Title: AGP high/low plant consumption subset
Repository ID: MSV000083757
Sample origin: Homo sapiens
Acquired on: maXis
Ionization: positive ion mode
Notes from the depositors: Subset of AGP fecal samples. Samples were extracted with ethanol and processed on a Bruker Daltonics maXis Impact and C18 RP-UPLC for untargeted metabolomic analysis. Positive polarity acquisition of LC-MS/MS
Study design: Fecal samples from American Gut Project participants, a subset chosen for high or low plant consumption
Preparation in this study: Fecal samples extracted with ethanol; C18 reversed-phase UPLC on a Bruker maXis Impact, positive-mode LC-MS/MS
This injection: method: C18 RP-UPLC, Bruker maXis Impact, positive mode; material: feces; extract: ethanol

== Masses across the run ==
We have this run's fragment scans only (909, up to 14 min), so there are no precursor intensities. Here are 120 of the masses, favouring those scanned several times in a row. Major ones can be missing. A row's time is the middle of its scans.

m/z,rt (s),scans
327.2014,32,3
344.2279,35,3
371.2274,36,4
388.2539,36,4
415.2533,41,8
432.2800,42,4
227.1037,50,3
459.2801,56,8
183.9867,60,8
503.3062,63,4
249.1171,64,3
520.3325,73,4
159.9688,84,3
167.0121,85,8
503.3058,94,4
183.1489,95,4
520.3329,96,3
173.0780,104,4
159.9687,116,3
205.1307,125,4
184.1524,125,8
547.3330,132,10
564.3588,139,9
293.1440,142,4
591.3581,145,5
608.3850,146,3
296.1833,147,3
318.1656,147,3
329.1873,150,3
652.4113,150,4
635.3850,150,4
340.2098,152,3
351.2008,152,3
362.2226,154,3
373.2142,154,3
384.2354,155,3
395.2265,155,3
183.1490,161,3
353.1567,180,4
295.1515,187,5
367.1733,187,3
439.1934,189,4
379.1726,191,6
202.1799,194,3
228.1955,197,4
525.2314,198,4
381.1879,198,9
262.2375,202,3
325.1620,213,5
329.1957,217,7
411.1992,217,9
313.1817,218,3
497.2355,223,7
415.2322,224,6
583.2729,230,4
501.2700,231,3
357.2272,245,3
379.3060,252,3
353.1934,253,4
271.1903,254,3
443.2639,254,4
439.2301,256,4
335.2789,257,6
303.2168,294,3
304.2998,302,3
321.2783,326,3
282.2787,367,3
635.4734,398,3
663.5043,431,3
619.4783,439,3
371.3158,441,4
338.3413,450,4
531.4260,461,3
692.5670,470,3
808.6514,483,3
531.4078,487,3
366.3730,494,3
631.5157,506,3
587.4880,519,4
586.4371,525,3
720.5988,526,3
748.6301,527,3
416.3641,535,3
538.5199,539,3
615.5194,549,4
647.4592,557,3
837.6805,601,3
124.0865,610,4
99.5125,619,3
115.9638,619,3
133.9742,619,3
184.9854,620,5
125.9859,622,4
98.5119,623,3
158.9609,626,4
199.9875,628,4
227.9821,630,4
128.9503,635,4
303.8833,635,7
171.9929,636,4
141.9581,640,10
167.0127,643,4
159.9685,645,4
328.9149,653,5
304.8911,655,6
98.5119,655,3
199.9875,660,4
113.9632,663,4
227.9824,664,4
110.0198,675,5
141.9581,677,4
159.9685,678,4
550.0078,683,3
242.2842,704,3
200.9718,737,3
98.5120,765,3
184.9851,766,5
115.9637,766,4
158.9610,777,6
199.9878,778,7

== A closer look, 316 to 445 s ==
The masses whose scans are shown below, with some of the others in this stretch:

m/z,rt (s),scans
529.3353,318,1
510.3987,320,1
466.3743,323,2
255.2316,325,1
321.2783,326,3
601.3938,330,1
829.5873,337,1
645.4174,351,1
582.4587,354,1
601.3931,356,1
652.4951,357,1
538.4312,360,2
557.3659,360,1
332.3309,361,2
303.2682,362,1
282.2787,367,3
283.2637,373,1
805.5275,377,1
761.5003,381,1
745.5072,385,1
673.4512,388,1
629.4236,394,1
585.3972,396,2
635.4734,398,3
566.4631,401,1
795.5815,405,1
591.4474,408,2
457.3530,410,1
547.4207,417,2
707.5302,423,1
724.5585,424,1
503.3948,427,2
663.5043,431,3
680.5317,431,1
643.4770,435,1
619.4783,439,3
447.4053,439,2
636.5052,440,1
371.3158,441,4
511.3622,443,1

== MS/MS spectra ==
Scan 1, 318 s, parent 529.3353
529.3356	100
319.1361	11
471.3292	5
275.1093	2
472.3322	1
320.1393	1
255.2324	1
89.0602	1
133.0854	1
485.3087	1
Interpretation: C26H50NaO9+; most likely C26H50O9 as [M+Na]+. No structure assigned.
Structure candidates for C26H50O9 [M+Na]+, most likely first: CCCCCCCCCCCCCC(=O)OCCOCCOCCOCCOCCOCC(=O)O (in silico), p=0.21 | something else, p=0.79
Peak formulas, by exact mass: 89.0602 C4H9O2+ | 133.0854 C6H13O3+ | 255.2324 C16H31O2+ | 275.1093 C10H20NaO7+ | 529.3356 precursor

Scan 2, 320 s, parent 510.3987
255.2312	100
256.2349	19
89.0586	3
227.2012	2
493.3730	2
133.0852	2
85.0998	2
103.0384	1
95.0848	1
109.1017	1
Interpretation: [M+NH4]+ of C26H52O8; a weak lead is CCCCCCCCCCCCCC(=O)OCCOCCOCCOCCOCCOCCO or something close to it. Likely class: Fatty Acyls.
Peak formulas, by exact mass: 255.2312 C16H31O2+

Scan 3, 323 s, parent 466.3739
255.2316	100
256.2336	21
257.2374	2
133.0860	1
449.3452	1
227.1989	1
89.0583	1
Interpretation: [M+NH4]+ of C24H48O7; a weak lead is CCCCCCCCCCCCCC(=O)OCCOCCOCCOCCOCCO or something close to it. Likely class: Fatty Acyls.
Peak formulas, by exact mass: 255.2316 C16H31O2+

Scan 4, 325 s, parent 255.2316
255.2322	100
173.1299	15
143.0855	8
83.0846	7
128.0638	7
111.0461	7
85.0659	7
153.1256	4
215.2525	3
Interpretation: C16H31O2+; most likely C16H30O2 as [M+H]+. No structure assigned.

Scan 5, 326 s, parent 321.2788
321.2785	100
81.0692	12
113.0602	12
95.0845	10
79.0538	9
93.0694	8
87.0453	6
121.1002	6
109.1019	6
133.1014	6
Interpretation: Composition C21H37O2+; not identified further.
Peak formulas, by exact mass: 79.0538 C6H7+ | 81.0692 C6H9+ | 93.0694 C7H9+ | 95.0845 C7H11+ | 109.1019 C8H13+ | 113.0602 C6H9O2+ | 121.1002 C9H13+ | 133.1014 C10H13+ | 321.2785 precursor

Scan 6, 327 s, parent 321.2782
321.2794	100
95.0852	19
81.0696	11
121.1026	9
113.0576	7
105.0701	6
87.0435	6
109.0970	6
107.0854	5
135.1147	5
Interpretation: Composition C21H37O2+; not identified further.
Peak formulas, by exact mass: 81.0696 C6H9+ | 87.0435 C4H7O2+ | 95.0852 C7H11+ | 105.0701 C8H9+ | 107.0854 C8H11+ | 321.2794 precursor

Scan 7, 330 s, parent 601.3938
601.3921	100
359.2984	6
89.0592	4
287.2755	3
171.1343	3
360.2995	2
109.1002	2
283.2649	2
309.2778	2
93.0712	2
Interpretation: Tentative composition C30H58NaO10+. This scan alone may not settle the call.

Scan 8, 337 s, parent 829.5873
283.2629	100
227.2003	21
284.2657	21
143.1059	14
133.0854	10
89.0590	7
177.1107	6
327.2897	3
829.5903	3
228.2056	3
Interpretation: [M+H]+ of C42H84O15; a weak lead is CCCCCCCCCCCCCCCC(=O)OCCOCCOCCOCCOCCOCCOCCOCCOCCOCCOCCOCCOCCO or something close to it.
Peak formulas, by exact mass: 89.0590 C4H9O2+ | 133.0854 C6H13O3+ | 143.1059 C8H15O2+ | 177.1107 C8H17O4+ | 227.2003 C14H27O2+ | 283.2629 C18H35O2+ | 829.5903 precursor

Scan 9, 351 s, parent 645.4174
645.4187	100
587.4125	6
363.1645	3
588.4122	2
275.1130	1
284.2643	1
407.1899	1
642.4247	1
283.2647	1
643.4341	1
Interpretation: Likely CCCCCCCCCCCCCCCC(=O)OCCOCCOCCOCCOCCOCCOCCOCC(=O)O or a close isomer (C32H62O11, [M+Na]+). Likely class: Carboxylic acids and derivatives.
Peak formulas, by exact mass: 275.1130 C12H19O7+ | 363.1645 C16H27O9+ | 645.4187 precursor

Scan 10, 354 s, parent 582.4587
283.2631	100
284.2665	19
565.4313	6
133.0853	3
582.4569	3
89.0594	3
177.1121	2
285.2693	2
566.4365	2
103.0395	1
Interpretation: Likely CCCCCCCCCCCCCCCC(=O)OCCOCCOCCOCCOCCOCCOCCO or a close isomer (C30H60O9, [M+NH4]+). Likely class: Fatty Acyls.
Peak formulas, by exact mass: 283.2631 C18H35O2+ | 565.4313 C30H61O9+ | 582.4569 precursor

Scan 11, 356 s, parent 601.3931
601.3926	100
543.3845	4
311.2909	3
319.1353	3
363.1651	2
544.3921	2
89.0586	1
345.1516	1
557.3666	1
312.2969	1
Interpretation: Likely CCCCCCCCCCCCCCCC(=O)OCCOCCOCCOCCOCCOCCOCC(=O)O or a close isomer (C30H58O10, [M+Na]+).
Peak formulas, by exact mass: 89.0586 C4H9O2+ | 319.1353 C12H24NaO8+ | 345.1516 C14H26NaO8+ | 363.1651 C16H27O9+ | 543.3845 C28H56NaO8+ | 601.3926 precursor

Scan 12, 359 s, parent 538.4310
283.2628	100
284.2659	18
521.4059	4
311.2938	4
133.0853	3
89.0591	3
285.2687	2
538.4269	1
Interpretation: Likely CCCCCCCCCCCCCCCC(=O)OCCOCCOCCOCCOCCOCCO or a close isomer (C28H56O8, [M+NH4]+). Likely class: Fatty Acyls.
Peak formulas, by exact mass: 283.2628 C18H35O2+ | 521.4059 C28H57O8+ | 538.4269 precursor

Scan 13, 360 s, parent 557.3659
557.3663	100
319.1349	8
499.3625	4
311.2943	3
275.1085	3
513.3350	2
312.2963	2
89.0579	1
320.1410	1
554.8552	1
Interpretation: [M+Na]+ of C28H54O9; a weak lead is CCCCCCCCCCCCCCCC(=O)OCCOCCOCCOCCOCCOCC(=O)O or something close to it.
Peak formulas, by exact mass: 275.1085 C10H20NaO7+ | 311.2943 C20H39O2+ | 319.1349 C12H24NaO8+ | 499.3625 C28H51O7+ | 557.3663 precursor

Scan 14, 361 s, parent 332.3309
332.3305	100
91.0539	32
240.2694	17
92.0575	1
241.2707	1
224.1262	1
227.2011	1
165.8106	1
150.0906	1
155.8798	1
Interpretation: [M]+ of C23H42N; a weak lead is Benzyl-dimethyl-tetradecylammonium, CCCCCCCCCCCCCC[N+](C)(C)Cc1ccccc1 or something close to it. The call may need more than this one scan.
Peak formulas, by exact mass: 91.0539 C7H7+ | 332.3305 precursor

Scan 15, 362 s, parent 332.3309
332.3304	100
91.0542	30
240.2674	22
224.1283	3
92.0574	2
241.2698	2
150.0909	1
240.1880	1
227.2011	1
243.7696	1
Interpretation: Benzyl-dimethyl-tetradecylammonium, CCCCCCCCCCCCCC[N+](C)(C)Cc1ccccc1 or a close isomer (C23H42N, [M]+). Likely class: Benzene and substituted derivatives.
Peak formulas, by exact mass: 91.0542 C7H7+ | 240.2674 C16H34N+ | 332.3304 precursor

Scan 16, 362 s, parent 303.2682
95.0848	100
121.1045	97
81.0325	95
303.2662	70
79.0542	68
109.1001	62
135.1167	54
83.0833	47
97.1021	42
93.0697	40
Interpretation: Composition C21H35O+; not identified further.
Peak formulas, by exact mass: 79.0542 C6H7+ | 81.0325 C5H5O+ | 93.0697 C7H9+ | 95.0848 C7H11+ | 109.1001 C8H13+ | 135.1167 C10H15+ | 303.2662 precursor

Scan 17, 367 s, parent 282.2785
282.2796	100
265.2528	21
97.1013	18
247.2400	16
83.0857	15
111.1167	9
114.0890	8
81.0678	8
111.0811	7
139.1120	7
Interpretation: C18H36NO+; most likely C18H35NO as [M+H]+. No structure assigned.
Peak formulas, by exact mass: 83.0857 C6H11+ | 97.1013 C7H13+ | 111.0811 C7H11O+ | 111.1167 C8H15+ | 139.1120 C9H15O+ | 247.2400 C18H31+ | 265.2528 C18H33O+ | 282.2796 precursor

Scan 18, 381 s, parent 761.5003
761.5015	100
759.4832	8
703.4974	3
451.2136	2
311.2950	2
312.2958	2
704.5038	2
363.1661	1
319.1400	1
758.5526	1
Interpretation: Tentative composition C38H74NaO13+.

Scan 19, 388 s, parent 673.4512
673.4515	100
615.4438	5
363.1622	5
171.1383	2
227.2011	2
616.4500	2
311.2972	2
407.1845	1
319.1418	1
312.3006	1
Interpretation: Likely CCCCCCCCCCCCCCCCCC(=O)OCCOCCOCCOCCOCCOCCOCCOCC(=O)O or a close isomer (C34H66O11, [M+Na]+).
Peak formulas, by exact mass: 171.1383 C10H19O2+ | 227.2011 C14H27O2+ | 673.4515 precursor

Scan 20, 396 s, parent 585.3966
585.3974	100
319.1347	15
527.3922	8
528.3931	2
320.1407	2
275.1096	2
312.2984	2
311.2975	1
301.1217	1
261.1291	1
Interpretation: Likely CCCCCCCCCCCCCCCCCC(=O)OCCOCCOCCOCCOCCOCC(=O)O or a close isomer (C30H58O9, [M+Na]+). Likely class: Carboxylic acids and derivatives.
Peak formulas, by exact mass: 261.1291 C10H22NaO6+ | 275.1096 C10H20NaO7+ | 319.1347 C12H24NaO8+ | 585.3974 precursor

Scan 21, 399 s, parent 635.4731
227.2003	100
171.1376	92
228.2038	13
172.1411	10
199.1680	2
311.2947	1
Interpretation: [M+H]+ of C34H66O10; a weak lead is CCCCCCCCCCCC(=O)OCCOCCOCCOCCOCCOCCOCCOC(=O)CCCCCCC or something close to it.
Peak formulas, by exact mass: 171.1376 C10H19O2+ | 227.2003 C14H27O2+

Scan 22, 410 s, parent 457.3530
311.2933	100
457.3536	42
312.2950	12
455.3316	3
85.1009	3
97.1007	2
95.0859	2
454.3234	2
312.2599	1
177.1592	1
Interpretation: Tentative composition C26H49O6+.
Structure candidates for C26H48O6 [M+H]+, most likely first: 6-(2-octadecanoyloxyethoxy)-6-oxohexanoic acid, CCCCCCCCCCCCCCCCCC(=O)OCCOC(=O)CCCCC(=O)O, p=0.40 | something else, p=0.60
Peak formulas, by exact mass: 311.2933 C20H39O2+ | 457.3536 precursor

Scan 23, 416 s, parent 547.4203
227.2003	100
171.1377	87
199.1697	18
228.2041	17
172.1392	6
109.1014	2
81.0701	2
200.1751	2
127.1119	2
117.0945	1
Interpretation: [M+H]+ of C30H58O8; a weak lead is CCCCCCCCCCCC(=O)OCCOCCOCCOCCOCCOC(=O)CCCCCCC or something close to it. Likely class: Glycerolipids.
Peak formulas, by exact mass: 171.1377 C10H19O2+ | 199.1697 C12H23O2+ | 227.2003 C14H27O2+

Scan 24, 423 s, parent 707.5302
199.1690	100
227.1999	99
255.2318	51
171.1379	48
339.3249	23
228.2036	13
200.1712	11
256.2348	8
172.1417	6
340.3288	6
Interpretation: Tentative composition C38H75O11+.
Structure candidates for C38H74O11 [M+H]+, most likely first: CCCCCCCCCCCCCC(=O)OCCOCCOCCOCCOCCOCCOCCOCCOC(=O)CCCCCCC (in silico), p=0.14 | something else, p=0.86
Peak formulas, by exact mass: 171.1379 C10H19O2+ | 199.1690 C12H23O2+ | 227.1999 C14H27O2+ | 255.2318 C16H31O2+ | 339.3249 C22H43O2+

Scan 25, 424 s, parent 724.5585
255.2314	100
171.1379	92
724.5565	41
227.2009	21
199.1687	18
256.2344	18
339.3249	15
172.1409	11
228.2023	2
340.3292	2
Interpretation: C38H78NO11+; most likely C38H74O11 as [M+NH4]+. No structure assigned. Likely class: Glycerolipids.
Structure candidates for C38H74O11 [M+NH4]+, most likely first: CCCCCCCCCCCCCC(=O)OCCOCCOCCOCCOCCOCCOCCOCCOC(=O)CCCCCCC (in silico), p=0.18 | CCCCCCCCCCCC(=O)OCCOCCOCCOCCOCCOCCOCCOCCOC(=O)CCCCCCCCC, p=0.04 | something else, p=0.78
Peak formulas, by exact mass: 171.1379 C10H19O2+ | 199.1687 C12H23O2+ | 227.2009 C14H27O2+ | 255.2314 C16H31O2+ | 339.3249 C22H43O2+ | 724.5565 precursor

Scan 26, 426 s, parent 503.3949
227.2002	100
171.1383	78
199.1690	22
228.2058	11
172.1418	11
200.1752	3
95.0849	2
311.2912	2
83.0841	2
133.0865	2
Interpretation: [M+H]+ of C28H54O7; a weak lead is CCCCCCCCCCCC(=O)OCCOCCOCCOCCOC(=O)CCCCCCC or something close to it.
Peak formulas, by exact mass: 171.1383 C10H19O2+ | 199.1690 C12H23O2+ | 227.2002 C14H27O2+

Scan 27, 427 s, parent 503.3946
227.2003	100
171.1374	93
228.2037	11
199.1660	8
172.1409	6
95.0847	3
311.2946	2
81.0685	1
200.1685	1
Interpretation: [M+H]+ of C28H54O7; a weak lead is CCCCCCCCCCCC(=O)OCCOCCOCCOCCOC(=O)CCCCCCC or something close to it.
Peak formulas, by exact mass: 171.1374 C10H19O2+ | 227.2003 C14H27O2+

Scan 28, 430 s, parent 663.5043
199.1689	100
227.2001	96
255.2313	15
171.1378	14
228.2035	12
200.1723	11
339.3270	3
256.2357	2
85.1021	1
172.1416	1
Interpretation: Composition C36H71O10+; not identified further. This ion alone may not settle the call.
Peak formulas, by exact mass: 171.1378 C10H19O2+ | 199.1689 C12H23O2+ | 227.2001 C14H27O2+ | 255.2313 C16H31O2+

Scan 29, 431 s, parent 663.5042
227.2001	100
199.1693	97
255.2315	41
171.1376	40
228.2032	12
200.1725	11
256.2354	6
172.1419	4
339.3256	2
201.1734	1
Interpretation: Composition C36H71O10+; not identified further. This ion alone may not settle the call.
Peak formulas, by exact mass: 171.1376 C10H19O2+ | 199.1693 C12H23O2+ | 227.2001 C14H27O2+ | 255.2315 C16H31O2+

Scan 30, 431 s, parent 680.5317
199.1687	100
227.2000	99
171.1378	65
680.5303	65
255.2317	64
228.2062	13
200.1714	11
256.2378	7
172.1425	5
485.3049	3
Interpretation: [M+NH4]+ of C36H70O10; a weak lead is CCCCCCCCCCCC(=O)OCCOCCOCCOCCOCCOCCOCCOC(=O)CCCCCCCCC or something close to it. Likely class: Fatty Acyls.
Structure candidates for C36H70O10 [M+NH4]+, most likely first: CCCCCCCCCCCC(=O)OCCOCCOCCOCCOCCOCCOCCOC(=O)CCCCCCCCC, p=0.31 | CCCCCCCCCCCCCC(=O)OCCOCCOCCOCCOCCOCCOCCOC(=O)CCCCCCC (in silico), p=0.06 | something else, p=0.63
Peak formulas, by exact mass: 171.1378 C10H19O2+ | 199.1687 C12H23O2+ | 227.2000 C14H27O2+ | 255.2317 C16H31O2+ | 680.5303 precursor

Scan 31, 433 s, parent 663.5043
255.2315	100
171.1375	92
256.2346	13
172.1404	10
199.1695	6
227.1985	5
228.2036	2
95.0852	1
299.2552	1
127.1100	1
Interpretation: Comes out with scan 30, and together they fit one molecule, C36H70O10, as [M+NH4]+ there and [M+H]+ here. That would make the ion C36H71O10+.
Peak formulas, by exact mass: 171.1375 C10H19O2+ | 199.1695 C12H23O2+ | 255.2315 C16H31O2+

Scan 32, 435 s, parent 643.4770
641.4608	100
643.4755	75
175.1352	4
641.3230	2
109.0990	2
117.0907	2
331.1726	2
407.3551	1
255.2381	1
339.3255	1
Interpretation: Tentative composition C34H68NaO9+. This ion alone may not settle the call.

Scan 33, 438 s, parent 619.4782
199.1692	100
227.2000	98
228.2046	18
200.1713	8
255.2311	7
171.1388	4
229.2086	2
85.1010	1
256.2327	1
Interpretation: Tentative composition C34H67O9+. This ion alone may not settle the call.
Peak formulas, by exact mass: 199.1692 C12H23O2+ | 227.2000 C14H27O2+ | 255.2311 C16H31O2+

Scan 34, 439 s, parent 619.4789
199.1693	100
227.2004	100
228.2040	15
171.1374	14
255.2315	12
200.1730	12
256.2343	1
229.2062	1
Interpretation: Likely CCCCCCCCCCCC(=O)OCCOCCOCCOCCOCCOCCOC(=O)CCCCCCCCC or a close isomer (C34H66O9, [M+H]+).
Peak formulas, by exact mass: 171.1374 C10H19O2+ | 199.1693 C12H23O2+ | 227.2004 C14H27O2+ | 255.2315 C16H31O2+

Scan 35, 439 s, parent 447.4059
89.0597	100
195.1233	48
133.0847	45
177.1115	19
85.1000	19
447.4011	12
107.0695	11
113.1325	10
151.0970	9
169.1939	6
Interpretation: C26H55O5+; most likely C26H54O5 as [M+H]+. No structure assigned.
Structure candidates for C26H54O5 [M+H]+, most likely first: 2-[2-[2-(2-octadecoxyethoxy)ethoxy]ethoxy]ethanol, CCCCCCCCCCCCCCCCCCOCCOCCOCCOCCO, p=0.49 | something else, p=0.51
Peak formulas, by exact mass: 85.1000 C6H13+ | 107.0695 C4H11O3+ | 113.1325 C8H17+ | 151.0970 C6H15O4+ | 169.1939 C12H25+ | 447.4011 precursor

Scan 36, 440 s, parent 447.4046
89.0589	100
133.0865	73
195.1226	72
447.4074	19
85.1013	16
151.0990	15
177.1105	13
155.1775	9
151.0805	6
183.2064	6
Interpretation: C26H55O5+; most likely C26H54O5 as [M+H]+. No structure assigned.
Structure candidates for C26H54O5 [M+H]+, most likely first: 2-[2-[2-(2-octadecoxyethoxy)ethoxy]ethoxy]ethanol, CCCCCCCCCCCCCCCCCCOCCOCCOCCOCCO, p=0.49 | something else, p=0.51
Peak formulas, by exact mass: 85.1013 C6H13+ | 195.1226 C8H19O5+ | 447.4074 precursor

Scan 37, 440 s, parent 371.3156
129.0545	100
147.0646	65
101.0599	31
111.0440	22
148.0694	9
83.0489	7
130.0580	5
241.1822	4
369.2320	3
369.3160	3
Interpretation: Level 3: C22H42O4 | [M+H]+ | Di(2-ethylhexyl) adipate or isomer | CCCCC(CC)COC(=O)CCCCC(=O)OCC(CC)CCCC. Class: Fatty Acyls.
Peak formulas, by exact mass: 101.0599 C5H9O2+ | 111.0440 C6H7O2+ | 129.0545 C6H9O3+ | 147.0646 C6H11O4+

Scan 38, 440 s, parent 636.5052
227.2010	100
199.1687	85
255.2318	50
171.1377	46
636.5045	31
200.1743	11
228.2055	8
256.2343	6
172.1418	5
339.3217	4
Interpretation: Comes out with scan 34, and together they fit one molecule, C34H66O9, as [M+H]+ there and [M+NH4]+ here. [M+NH4]+ of C34H66O9; a weak lead is CCCCCCCCCCCC(=O)OCCOCCOCCOCCOCCOCCOC(=O)CCCCCCCCC or something close to it.
Peak formulas, by exact mass: 171.1377 C10H19O2+ | 199.1687 C12H23O2+ | 227.2010 C14H27O2+ | 255.2318 C16H31O2+ | 636.5045 precursor

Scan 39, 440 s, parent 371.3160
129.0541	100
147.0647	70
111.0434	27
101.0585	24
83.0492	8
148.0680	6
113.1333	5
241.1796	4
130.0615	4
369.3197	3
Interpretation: C22H42O4, [M+H]+: Di(2-ethylhexyl) adipate or an isomer (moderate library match). CCCCC(CC)COC(=O)CCCCC(=O)OCC(CC)CCCC.
Peak formulas, by exact mass: 101.0585 C5H9O2+ | 111.0434 C6H7O2+ | 129.0541 C6H9O3+ | 147.0647 C6H11O4+ | 241.1796 C14H25O3+

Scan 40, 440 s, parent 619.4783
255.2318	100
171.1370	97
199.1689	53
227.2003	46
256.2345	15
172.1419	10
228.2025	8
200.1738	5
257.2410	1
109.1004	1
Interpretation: Composition C34H67O9+; not identified further. This ion alone may not settle the call.
Peak formulas, by exact mass: 171.1370 C10H19O2+ | 199.1689 C12H23O2+ | 227.2003 C14H27O2+ | 255.2318 C16H31O2+

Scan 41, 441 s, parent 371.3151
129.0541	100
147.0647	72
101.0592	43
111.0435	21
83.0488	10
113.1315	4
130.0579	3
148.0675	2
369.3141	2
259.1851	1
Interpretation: [M+H]+ of C22H42O4. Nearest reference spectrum Di(2-ethylhexyl) adipate, CCCCC(CC)COC(=O)CCCCC(=O)OCC(CC)CCCC; the fit is partial, so an isomer is as likely.
Peak formulas, by exact mass: 101.0592 C5H9O2+ | 111.0435 C6H7O2+ | 129.0541 C6H9O3+ | 147.0647 C6H11O4+

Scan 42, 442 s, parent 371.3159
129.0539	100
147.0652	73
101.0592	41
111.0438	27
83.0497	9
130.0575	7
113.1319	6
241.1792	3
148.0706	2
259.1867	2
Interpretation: Formula C22H42O4, ion [M+H]+. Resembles Di(2-ethylhexyl) adipate (CCCCC(CC)COC(=O)CCCCC(=O)OCC(CC)CCCC) but not peak for peak; possibly an isomer. (Lipids and lipid-like molecules > Fatty Acyls).
Peak formulas, by exact mass: 101.0592 C5H9O2+ | 111.0438 C6H7O2+ | 129.0539 C6H9O3+ | 147.0652 C6H11O4+ | 241.1792 C14H25O3+

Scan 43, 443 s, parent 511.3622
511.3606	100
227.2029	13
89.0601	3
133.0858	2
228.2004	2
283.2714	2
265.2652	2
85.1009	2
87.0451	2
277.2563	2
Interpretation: Small ions: 133.0858 C6H13O3+, 89.0601 C4H9O2+, 85.1009 C6H13+. No confident formula. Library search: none.

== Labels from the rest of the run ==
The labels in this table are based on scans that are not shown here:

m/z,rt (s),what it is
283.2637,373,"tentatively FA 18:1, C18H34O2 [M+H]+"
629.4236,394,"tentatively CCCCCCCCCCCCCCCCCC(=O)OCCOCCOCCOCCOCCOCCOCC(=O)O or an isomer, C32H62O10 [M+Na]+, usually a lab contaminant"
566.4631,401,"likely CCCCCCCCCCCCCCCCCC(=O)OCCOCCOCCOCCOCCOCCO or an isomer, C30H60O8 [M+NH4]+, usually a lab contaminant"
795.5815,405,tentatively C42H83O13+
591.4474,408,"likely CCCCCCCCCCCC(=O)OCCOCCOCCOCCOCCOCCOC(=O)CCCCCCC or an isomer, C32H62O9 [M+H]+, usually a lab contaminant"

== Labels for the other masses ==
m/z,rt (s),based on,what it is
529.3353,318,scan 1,probably C26H50O9 [M+Na]+
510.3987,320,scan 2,"tentatively CCCCCCCCCCCCCC(=O)OCCOCCOCCOCCOCCOCCO or an isomer, C26H52O8 [M+NH4]+, usually a lab contaminant"
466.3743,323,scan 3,"tentatively CCCCCCCCCCCCCC(=O)OCCOCCOCCOCCOCCO or an isomer, C24H48O7 [M+NH4]+, usually a lab contaminant"
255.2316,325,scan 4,probably C16H30O2 [M+H]+
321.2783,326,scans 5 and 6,C21H37O2+
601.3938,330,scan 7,tentatively C30H58NaO10+
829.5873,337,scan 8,"tentatively CCCCCCCCCCCCCCCC(=O)OCCOCCOCCOCCOCCOCCOCCOCCOCCOCCOCCOCCOCCO or an isomer, C42H84O15 [M+H]+, usually a lab contaminant"
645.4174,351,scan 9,"likely CCCCCCCCCCCCCCCC(=O)OCCOCCOCCOCCOCCOCCOCCOCC(=O)O or an isomer, C32H62O11 [M+Na]+, usually a lab contaminant"
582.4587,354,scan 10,"likely CCCCCCCCCCCCCCCC(=O)OCCOCCOCCOCCOCCOCCOCCO or an isomer, C30H60O9 [M+NH4]+, usually a lab contaminant"
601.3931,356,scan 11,"likely CCCCCCCCCCCCCCCC(=O)OCCOCCOCCOCCOCCOCCOCC(=O)O or an isomer, C30H58O10 [M+Na]+, usually a lab contaminant"
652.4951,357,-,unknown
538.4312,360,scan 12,"likely CCCCCCCCCCCCCCCC(=O)OCCOCCOCCOCCOCCOCCO or an isomer, C28H56O8 [M+NH4]+, usually a lab contaminant"
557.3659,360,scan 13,"tentatively CCCCCCCCCCCCCCCC(=O)OCCOCCOCCOCCOCCOCC(=O)O or an isomer, C28H54O9 [M+Na]+, usually a lab contaminant"
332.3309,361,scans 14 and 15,"Benzyl-dimethyl-tetradecylammonium or an isomer, C23H42N [M]+, usually a lab contaminant"
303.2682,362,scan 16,C21H35O+
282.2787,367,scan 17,probably C18H35NO [M+H]+
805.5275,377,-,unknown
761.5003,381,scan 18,tentatively C38H74NaO13+
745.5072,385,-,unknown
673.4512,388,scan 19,"likely CCCCCCCCCCCCCCCCCC(=O)OCCOCCOCCOCCOCCOCCOCCOCC(=O)O or an isomer, C34H66O11 [M+Na]+, usually a lab contaminant"
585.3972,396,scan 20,"likely CCCCCCCCCCCCCCCCCC(=O)OCCOCCOCCOCCOCCOCC(=O)O or an isomer, C30H58O9 [M+Na]+, usually a lab contaminant"
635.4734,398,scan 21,"tentatively CCCCCCCCCCCC(=O)OCCOCCOCCOCCOCCOCCOCCOC(=O)CCCCCCC or an isomer, C34H66O10 [M+H]+, usually a lab contaminant"
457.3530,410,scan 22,tentatively C26H49O6+
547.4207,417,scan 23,"tentatively CCCCCCCCCCCC(=O)OCCOCCOCCOCCOCCOC(=O)CCCCCCC or an isomer, C30H58O8 [M+H]+, usually a lab contaminant"
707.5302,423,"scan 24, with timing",probably [M+H]+ of the molecule that gives 724.5585 (C38H74O11)
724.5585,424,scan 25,probably C38H74O11 [M+NH4]+
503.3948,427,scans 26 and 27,"tentatively CCCCCCCCCCCC(=O)OCCOCCOCCOCCOC(=O)CCCCCCC or an isomer, C28H54O7 [M+H]+, usually a lab contaminant"
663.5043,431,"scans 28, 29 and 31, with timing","probably [M+H]+ of the molecule that gives 680.5317 (C36H70O10), usually a lab contaminant"
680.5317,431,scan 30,"tentatively CCCCCCCCCCCC(=O)OCCOCCOCCOCCOCCOCCOCCOC(=O)CCCCCCCCC or an isomer, C36H70O10 [M+NH4]+, usually a lab contaminant"
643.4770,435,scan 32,tentatively C34H68NaO9+
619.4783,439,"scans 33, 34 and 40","likely CCCCCCCCCCCC(=O)OCCOCCOCCOCCOCCOCCOC(=O)CCCCCCCCC or an isomer, C34H66O9 [M+H]+, usually a lab contaminant"
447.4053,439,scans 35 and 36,probably C26H54O5 [M+H]+
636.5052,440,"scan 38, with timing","probably [M+NH4]+ of the molecule that gives 619.4783 (C34H66O9), usually a lab contaminant"
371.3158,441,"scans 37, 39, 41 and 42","tentatively Di(2-ethylhexyl) adipate or an isomer, C22H42O4 [M+H]+, usually a lab contaminant"
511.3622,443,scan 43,unknown

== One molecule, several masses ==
- At 424 s, 2 masses probably come from one molecule, C38H74O11: 724.5585 [M+NH4]+ and 707.5302 [M+H]+.
- At 431 s, 2 masses probably come from one molecule, tentatively CCCCCCCCCCCC(=O)OCCOCCOCCOCCOCCOCCOCCOC(=O)CCCCCCCCC or an isomer (C36H70O10), usually a lab contaminant: 680.5317 [M+NH4]+ and 663.5043 [M+H]+.
- At 439 s, 2 masses probably come from one molecule, likely CCCCCCCCCCCC(=O)OCCOCCOCCOCCOCCOCCOC(=O)CCCCCCCCC or an isomer (C34H66O9), usually a lab contaminant: 619.4783 [M+H]+ and 636.5052 [M+NH4]+.